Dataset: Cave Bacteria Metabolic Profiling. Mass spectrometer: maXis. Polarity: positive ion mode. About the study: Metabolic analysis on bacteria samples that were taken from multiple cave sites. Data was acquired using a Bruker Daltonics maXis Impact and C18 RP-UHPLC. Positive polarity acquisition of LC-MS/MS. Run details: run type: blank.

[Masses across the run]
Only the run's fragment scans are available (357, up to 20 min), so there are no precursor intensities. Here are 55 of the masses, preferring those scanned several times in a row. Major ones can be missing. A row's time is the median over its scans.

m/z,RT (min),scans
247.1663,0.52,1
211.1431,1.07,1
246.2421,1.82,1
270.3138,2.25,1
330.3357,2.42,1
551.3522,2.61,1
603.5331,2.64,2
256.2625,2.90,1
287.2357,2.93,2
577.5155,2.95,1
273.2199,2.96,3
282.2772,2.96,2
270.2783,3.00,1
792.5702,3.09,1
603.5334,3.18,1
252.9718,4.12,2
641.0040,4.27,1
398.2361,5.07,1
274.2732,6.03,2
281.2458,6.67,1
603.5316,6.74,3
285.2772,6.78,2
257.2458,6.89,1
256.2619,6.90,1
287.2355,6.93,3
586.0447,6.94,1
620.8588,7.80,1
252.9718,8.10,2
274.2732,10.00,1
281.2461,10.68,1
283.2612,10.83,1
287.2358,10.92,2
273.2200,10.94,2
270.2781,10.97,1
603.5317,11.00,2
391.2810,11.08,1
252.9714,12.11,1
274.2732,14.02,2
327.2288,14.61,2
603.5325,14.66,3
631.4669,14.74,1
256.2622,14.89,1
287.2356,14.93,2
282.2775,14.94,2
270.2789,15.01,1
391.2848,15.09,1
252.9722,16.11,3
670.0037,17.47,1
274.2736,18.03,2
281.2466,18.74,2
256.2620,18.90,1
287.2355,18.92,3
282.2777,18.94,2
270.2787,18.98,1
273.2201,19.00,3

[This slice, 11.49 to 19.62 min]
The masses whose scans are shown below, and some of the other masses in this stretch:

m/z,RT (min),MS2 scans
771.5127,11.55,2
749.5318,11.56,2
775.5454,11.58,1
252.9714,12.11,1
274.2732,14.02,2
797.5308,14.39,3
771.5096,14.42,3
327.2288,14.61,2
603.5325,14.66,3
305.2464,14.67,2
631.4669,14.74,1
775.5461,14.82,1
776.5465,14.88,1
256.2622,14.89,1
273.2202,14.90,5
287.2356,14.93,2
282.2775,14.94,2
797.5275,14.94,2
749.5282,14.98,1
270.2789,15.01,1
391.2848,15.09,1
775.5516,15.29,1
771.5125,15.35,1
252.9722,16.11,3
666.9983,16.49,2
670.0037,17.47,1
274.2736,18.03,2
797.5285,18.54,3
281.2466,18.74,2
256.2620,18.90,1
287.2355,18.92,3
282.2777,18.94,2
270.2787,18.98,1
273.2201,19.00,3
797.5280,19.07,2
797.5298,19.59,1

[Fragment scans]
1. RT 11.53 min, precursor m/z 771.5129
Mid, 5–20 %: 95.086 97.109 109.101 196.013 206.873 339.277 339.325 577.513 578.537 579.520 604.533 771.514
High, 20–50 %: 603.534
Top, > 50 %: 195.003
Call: Likely formula C40H77O10P ([M+Na]+, ion C40H77NaO10P+). Class: Glycerophospholipids.
Peaks: 95.086 C7H11+; 195.003 C3H9NaO6P+; 339.325 C22H43O2+; 771.514 precursor

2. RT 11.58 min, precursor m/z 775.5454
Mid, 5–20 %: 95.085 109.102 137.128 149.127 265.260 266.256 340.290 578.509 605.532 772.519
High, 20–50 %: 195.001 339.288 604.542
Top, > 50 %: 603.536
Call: Ion formula probably C42H80O10P+.
Peaks: 95.085 C7H11+; 109.102 C8H13+; 339.288 C21H39O3+; 603.536 C39H71O4+

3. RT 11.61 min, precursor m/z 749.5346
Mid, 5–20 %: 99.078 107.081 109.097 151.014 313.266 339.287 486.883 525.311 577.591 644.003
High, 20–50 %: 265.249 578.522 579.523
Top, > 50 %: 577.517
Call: Likely formula C40H77O10P ([M+H]+, ion C40H78O10P+). Class: Glycerophospholipids.
Peaks: 151.014 C4H8O4P+; 339.287 C21H39O3+

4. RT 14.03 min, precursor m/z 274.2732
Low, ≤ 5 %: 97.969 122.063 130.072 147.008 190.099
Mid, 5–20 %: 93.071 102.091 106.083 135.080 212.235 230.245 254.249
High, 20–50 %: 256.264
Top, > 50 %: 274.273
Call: Ion formula probably C16H36NO2+.

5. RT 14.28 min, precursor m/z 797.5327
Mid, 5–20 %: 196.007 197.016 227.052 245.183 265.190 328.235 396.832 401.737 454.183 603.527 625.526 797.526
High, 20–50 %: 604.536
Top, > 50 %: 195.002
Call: Ion formula probably C42H79NaO10P+.
Peaks: 195.002 C3H9NaO6P+; 797.526 precursor

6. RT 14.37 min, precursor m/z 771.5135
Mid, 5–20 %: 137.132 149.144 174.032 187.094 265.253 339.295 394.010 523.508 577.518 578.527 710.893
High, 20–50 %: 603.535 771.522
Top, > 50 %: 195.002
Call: Likely formula C40H77O10P ([M+Na]+, ion C40H77NaO10P+).
Peaks: 137.132 C10H17+; 187.094 C7H16NaO4+; 195.002 C3H9NaO6P+; 523.508 C34H67O3+; 771.522 precursor

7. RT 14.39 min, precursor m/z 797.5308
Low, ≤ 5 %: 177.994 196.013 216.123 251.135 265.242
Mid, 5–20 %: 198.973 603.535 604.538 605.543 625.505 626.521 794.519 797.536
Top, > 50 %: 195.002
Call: Likely formula C42H79O10P ([M+Na]+, ion C42H79NaO10P+). Class: Glycerophospholipids.

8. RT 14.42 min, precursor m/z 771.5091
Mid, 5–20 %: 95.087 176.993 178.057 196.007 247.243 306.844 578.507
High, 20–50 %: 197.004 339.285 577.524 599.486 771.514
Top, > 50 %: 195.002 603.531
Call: Ion formula probably C40H77NaO10P+.
Peaks: 95.087 C7H11+; 247.243 C18H31+; 577.524 C37H69O4+; 771.514 precursor

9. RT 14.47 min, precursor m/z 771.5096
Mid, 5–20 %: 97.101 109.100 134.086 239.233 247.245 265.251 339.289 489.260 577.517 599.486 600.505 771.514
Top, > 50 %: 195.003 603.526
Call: Likely formula C40H77O10P ([M+Na]+, ion C40H77NaO10P+).
Peaks: 97.101 C7H13+; 771.514 precursor

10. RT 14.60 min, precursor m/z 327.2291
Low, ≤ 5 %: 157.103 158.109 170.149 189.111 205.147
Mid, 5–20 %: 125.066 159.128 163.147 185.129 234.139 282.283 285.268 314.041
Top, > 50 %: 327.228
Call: Composition C20H32NaO2+; not identified further. This ion alone may not settle the call.

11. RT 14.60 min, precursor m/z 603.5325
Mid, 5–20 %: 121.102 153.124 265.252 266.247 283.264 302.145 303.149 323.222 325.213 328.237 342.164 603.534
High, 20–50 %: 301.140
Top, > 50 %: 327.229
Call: Ion formula probably C39H71O4+.
Peaks: 121.102 C9H13+; 265.252 C18H33O+; 283.264 C18H35O2+; 323.222 C19H31O4+; 327.229 C22H31O2+; 603.534 precursor

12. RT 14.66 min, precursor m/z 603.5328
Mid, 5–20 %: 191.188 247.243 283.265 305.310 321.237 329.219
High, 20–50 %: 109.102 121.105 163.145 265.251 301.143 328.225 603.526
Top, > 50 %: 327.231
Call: Likely formula C39H72O5 ([M+H-H2O]+, ion C39H71O4+).

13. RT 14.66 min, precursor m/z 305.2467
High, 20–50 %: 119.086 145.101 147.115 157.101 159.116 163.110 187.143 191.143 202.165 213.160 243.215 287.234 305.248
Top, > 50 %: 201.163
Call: Composition C20H33O2+; not identified further.
Peaks: 119.086 C9H11+; 145.101 C11H13+; 147.115 C11H15+; 157.101 C12H13+; 159.116 C12H15+; 163.110 C11H15O+; 191.143 C13H19O+; 201.163 C15H21+; 287.234 C20H31O+; 305.248 precursor

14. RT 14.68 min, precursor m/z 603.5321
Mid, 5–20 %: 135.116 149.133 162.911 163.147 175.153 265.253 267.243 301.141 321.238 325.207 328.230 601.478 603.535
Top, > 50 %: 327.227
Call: Ion formula probably C39H71O4+. This scan alone may not settle the call. Much of the strong signal is not assigned to this ion.

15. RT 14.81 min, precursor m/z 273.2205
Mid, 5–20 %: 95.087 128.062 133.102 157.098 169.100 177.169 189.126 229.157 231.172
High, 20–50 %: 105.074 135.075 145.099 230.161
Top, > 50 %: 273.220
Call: Composition C19H29O+; not identified further. This scan alone may not settle the call. Much of the strong signal is not assigned to this ion.

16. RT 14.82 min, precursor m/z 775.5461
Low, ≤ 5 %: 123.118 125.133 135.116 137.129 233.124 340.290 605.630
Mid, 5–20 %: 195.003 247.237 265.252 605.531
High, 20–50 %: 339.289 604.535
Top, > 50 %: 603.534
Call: C42H80O10P+ fits the precursor's mass; [M+H]+ of C42H79O10P. Structure not assigned.
Peaks: 125.133 C9H17+; 135.116 C10H15+; 195.003 C5H8O6P+; 265.252 C18H33O+; 339.289 C21H39O3+

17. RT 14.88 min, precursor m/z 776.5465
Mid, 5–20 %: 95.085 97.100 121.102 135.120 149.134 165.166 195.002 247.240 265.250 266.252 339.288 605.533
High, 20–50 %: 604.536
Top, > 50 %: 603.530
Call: Low-mass fragments fit 165.166 C12H21+, 149.134 C11H17+, 121.102 C9H13+, 97.100 C7H13+. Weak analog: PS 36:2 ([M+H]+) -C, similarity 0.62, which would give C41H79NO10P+.

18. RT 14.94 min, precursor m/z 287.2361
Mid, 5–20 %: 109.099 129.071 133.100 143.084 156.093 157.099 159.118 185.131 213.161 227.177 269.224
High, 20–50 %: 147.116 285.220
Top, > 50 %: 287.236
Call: Composition C20H31O+; not identified further.
Peaks: 129.071 C10H9+; 133.100 C10H13+; 143.084 C11H11+; 147.116 C11H15+; 159.118 C12H15+; 185.131 C14H17+; 227.177 C17H23+; 269.224 C20H29+; 287.236 precursor

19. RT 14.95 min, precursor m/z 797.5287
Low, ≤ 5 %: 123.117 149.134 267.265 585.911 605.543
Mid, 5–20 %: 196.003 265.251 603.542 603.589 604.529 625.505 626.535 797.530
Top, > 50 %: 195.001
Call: Ion formula probably C42H79NaO10P+.
Peaks: 123.117 C9H15+; 149.134 C11H17+; 267.265 C18H35O+; 797.530 precursor

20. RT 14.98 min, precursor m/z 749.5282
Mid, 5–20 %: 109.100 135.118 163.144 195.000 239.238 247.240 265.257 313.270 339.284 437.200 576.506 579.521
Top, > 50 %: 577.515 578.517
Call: Ion formula probably C40H78O10P+.
Peaks: 109.100 C8H13+; 135.118 C10H15+; 239.238 C16H31O+; 247.240 C18H31+

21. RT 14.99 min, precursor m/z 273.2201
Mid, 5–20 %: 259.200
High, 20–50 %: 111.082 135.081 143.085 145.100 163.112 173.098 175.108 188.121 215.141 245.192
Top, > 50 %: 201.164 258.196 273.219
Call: Composition C19H29O+; not identified further.
Peaks: 111.082 C7H11O+; 135.081 C9H11O+; 143.085 C11H11+; 145.100 C11H13+; 163.112 C11H15O+; 173.098 C12H13O+; 201.164 C15H21+; 215.141 C15H19O+; 245.192 C17H25O+; 273.219 precursor

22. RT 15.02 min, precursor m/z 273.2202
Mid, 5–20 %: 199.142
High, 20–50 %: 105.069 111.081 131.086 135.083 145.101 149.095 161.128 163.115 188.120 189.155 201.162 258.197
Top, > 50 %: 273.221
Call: Ion formula probably C19H29O+.

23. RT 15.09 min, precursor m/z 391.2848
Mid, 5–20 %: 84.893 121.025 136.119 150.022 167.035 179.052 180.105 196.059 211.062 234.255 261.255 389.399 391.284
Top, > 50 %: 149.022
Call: Composition C24H39O4+; not identified further. Class: Benzene and substituted derivatives.
Chance of each structure for C24H38O4 [M+H]+: 6% CCCCCCC(C)OC(=O)c1ccccc1C(=O)OC(C)CCCCCC; 4% 2-O-octan-3-yl 1-O-octyl benzene-1,2-dicarboxylate, CCCCCCCCOC(=O)c1ccccc1C(=O)OC(CC)CCCCC; 3% Dioctyl Phthalate, CCCCCCCCOC(=O)c1ccccc1C(=O)OCCCCCCCC; 87% not listed
Peaks: 149.022 C8H5O3+; 167.035 C8H7O4+; 261.255 C19H33+; 391.284 precursor

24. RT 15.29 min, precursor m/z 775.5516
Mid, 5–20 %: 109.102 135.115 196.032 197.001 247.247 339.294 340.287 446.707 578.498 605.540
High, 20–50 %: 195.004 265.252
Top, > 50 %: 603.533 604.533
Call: Ion formula probably C42H80O10P+.
Peaks: 109.102 C8H13+; 195.004 C5H8O6P+; 197.001 C8H6O4P+; 265.252 C18H33O+

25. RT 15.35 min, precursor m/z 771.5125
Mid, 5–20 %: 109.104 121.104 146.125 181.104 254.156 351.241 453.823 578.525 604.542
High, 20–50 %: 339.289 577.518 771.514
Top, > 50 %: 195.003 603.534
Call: Ion formula probably C40H77NaO10P+.
Peaks: 195.003 C3H9NaO6P+; 771.514 precursor

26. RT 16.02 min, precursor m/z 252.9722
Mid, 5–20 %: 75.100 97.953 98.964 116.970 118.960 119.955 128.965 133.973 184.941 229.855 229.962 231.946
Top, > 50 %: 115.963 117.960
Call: Reads as inorganic or metal-containing ion. This scan alone may not settle the call.

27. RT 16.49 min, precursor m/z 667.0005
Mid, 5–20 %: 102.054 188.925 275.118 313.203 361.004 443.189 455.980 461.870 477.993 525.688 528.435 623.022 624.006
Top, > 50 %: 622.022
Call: Low-mass fragments fit 102.054 C4H8NO2+.

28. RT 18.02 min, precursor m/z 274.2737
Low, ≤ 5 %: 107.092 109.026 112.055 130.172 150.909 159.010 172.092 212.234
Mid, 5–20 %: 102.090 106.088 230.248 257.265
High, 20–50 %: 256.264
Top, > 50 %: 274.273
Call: Ion formula probably C16H36NO2+.
Chance of each structure: 9% Lauryldiethanolamine, CCCCCCCCCCCCN(CCO)CCO as [M+H]+; 8% Palmitic acid, CCCCCCCCCCCCCCCC(=O)O as [M+NH4]+; 83% not listed
Peaks: 102.090 C5H12NO+; 230.248 C14H32NO+; 256.264 C16H34NO+; 274.273 precursor

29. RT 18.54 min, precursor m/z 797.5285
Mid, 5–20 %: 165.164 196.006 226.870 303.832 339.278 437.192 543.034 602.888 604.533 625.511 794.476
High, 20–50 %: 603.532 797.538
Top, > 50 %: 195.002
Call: Ion formula probably C42H79NaO10P+.
Peaks: 165.164 C12H21+; 195.002 C3H9NaO6P+; 797.538 precursor

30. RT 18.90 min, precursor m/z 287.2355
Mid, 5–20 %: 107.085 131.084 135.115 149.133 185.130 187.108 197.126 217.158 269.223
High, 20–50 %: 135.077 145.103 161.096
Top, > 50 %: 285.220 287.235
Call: Composition C20H31O+; not identified further. This scan alone may not settle the call.

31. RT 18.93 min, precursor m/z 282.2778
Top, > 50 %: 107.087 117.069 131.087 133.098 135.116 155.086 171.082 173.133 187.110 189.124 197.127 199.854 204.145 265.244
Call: Ion formula probably C18H36NO+. This scan alone may not settle the call. Much of the strong signal is not assigned to this ion.

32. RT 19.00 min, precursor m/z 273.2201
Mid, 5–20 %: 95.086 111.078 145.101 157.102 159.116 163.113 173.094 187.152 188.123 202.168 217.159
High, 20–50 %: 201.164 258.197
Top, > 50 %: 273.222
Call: Composition C19H29O+; not identified further.
Peaks: 95.086 C7H11+; 145.101 C11H13+; 157.102 C12H13+; 159.116 C12H15+; 163.113 C11H15O+; 201.164 C15H21+; 217.159 C15H21O+; 273.222 precursor

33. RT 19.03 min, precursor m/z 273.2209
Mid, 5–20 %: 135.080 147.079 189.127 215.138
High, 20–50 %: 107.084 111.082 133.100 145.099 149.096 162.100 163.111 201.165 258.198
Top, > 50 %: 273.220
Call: Ion formula probably C19H29O+.
Peaks: 107.084 C8H11+; 111.082 C7H11O+; 133.100 C10H13+; 135.080 C9H11O+; 145.099 C11H13+; 147.079 C10H11O+; 149.096 C10H13O+; 163.111 C11H15O+; 189.127 C13H17O+; 201.165 C15H21+; 273.220 precursor

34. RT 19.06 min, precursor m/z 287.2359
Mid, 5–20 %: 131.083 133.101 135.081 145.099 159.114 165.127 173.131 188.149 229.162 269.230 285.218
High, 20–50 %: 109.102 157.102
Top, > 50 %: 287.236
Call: Composition C20H31O+; not identified further.
Peaks: 109.102 C8H13+; 133.101 C10H13+; 135.081 C9H11O+; 157.102 C12H13+; 165.127 C11H17O+; 173.131 C13H17+; 229.162 C16H21O+; 287.236 precursor

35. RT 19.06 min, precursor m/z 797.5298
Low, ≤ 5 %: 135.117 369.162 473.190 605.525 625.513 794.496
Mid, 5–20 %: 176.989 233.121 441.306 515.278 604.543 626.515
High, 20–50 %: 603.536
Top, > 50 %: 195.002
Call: Likely formula C42H79O10P ([M+Na]+, ion C42H79NaO10P+).
Peaks: 135.117 C10H15+; 195.002 C3H9NaO6P+; 473.190 C20H35NaO9P+

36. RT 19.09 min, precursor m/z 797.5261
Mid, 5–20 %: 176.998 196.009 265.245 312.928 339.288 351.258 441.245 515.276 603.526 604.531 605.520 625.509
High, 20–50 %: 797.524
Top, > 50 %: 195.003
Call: Likely formula C42H79O10P ([M+Na]+, ion C42H79NaO10P+).
Peaks: 195.003 C3H9NaO6P+

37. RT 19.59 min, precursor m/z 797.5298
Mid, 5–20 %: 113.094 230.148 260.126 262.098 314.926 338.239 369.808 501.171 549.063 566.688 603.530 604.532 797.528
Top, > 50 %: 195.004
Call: Ion formula probably C42H79NaO10P+.
Peaks: 113.094 C7H13O+; 797.528 precursor

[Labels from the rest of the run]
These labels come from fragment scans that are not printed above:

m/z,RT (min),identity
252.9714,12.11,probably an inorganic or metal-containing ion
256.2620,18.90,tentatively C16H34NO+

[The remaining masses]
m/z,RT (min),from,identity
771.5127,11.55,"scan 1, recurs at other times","probably C40H77O10P [M+Na]+ (perhaps background, or a peak's tail)"
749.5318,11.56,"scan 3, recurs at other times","probably C40H77O10P [M+H]+ (perhaps background, or a peak's tail)"
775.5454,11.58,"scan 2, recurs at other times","tentatively C42H80O10P+ (perhaps background, or a peak's tail)"
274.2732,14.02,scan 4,tentatively C16H36NO2+
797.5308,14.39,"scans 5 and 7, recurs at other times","probably C42H79O10P [M+Na]+ (perhaps background, or a peak's tail)"
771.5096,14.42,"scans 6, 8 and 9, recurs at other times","probably C40H77O10P [M+Na]+ (perhaps background, or a peak's tail)"
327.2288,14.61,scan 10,probably C20H32NaO2+
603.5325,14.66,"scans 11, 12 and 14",probably C39H72O5 [M+H-H2O]+
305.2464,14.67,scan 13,C20H33O2+
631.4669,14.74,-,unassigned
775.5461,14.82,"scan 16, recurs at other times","probably C42H79O10P [M+H]+ (perhaps background, or a peak's tail)"
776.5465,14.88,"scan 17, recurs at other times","unassigned (perhaps background, or a peak's tail)"
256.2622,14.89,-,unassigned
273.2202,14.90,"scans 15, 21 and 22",probably C19H29O+ (the spectrum may be mixed)
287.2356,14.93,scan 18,C20H31O+
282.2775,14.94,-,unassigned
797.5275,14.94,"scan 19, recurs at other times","tentatively C42H79NaO10P+ (perhaps background, or a peak's tail)"
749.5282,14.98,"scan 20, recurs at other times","tentatively C40H78O10P+ (perhaps background, or a peak's tail)"
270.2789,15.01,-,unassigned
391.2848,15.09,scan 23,C24H39O4+
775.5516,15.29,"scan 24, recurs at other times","tentatively C42H80O10P+ (perhaps background, or a peak's tail)"
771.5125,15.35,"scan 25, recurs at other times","tentatively C40H77NaO10P+ (perhaps background, or a peak's tail)"
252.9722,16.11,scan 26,probably an inorganic or metal-containing ion
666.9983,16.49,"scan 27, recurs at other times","unassigned (perhaps background, or a peak's tail)"
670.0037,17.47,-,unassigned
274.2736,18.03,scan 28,tentatively C16H36NO2+
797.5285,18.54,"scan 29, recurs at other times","tentatively C42H79NaO10P+ (perhaps background, or a peak's tail)"
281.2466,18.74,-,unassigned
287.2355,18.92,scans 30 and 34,probably C20H31O+
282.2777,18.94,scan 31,tentatively C18H36NO+ (the spectrum may be mixed)
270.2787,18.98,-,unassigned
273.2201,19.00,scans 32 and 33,C19H29O+
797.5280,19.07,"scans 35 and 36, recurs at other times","probably C42H79O10P [M+Na]+ (perhaps background, or a peak's tail)"
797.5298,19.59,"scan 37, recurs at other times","tentatively C42H79NaO10P+ (perhaps background, or a peak's tail)"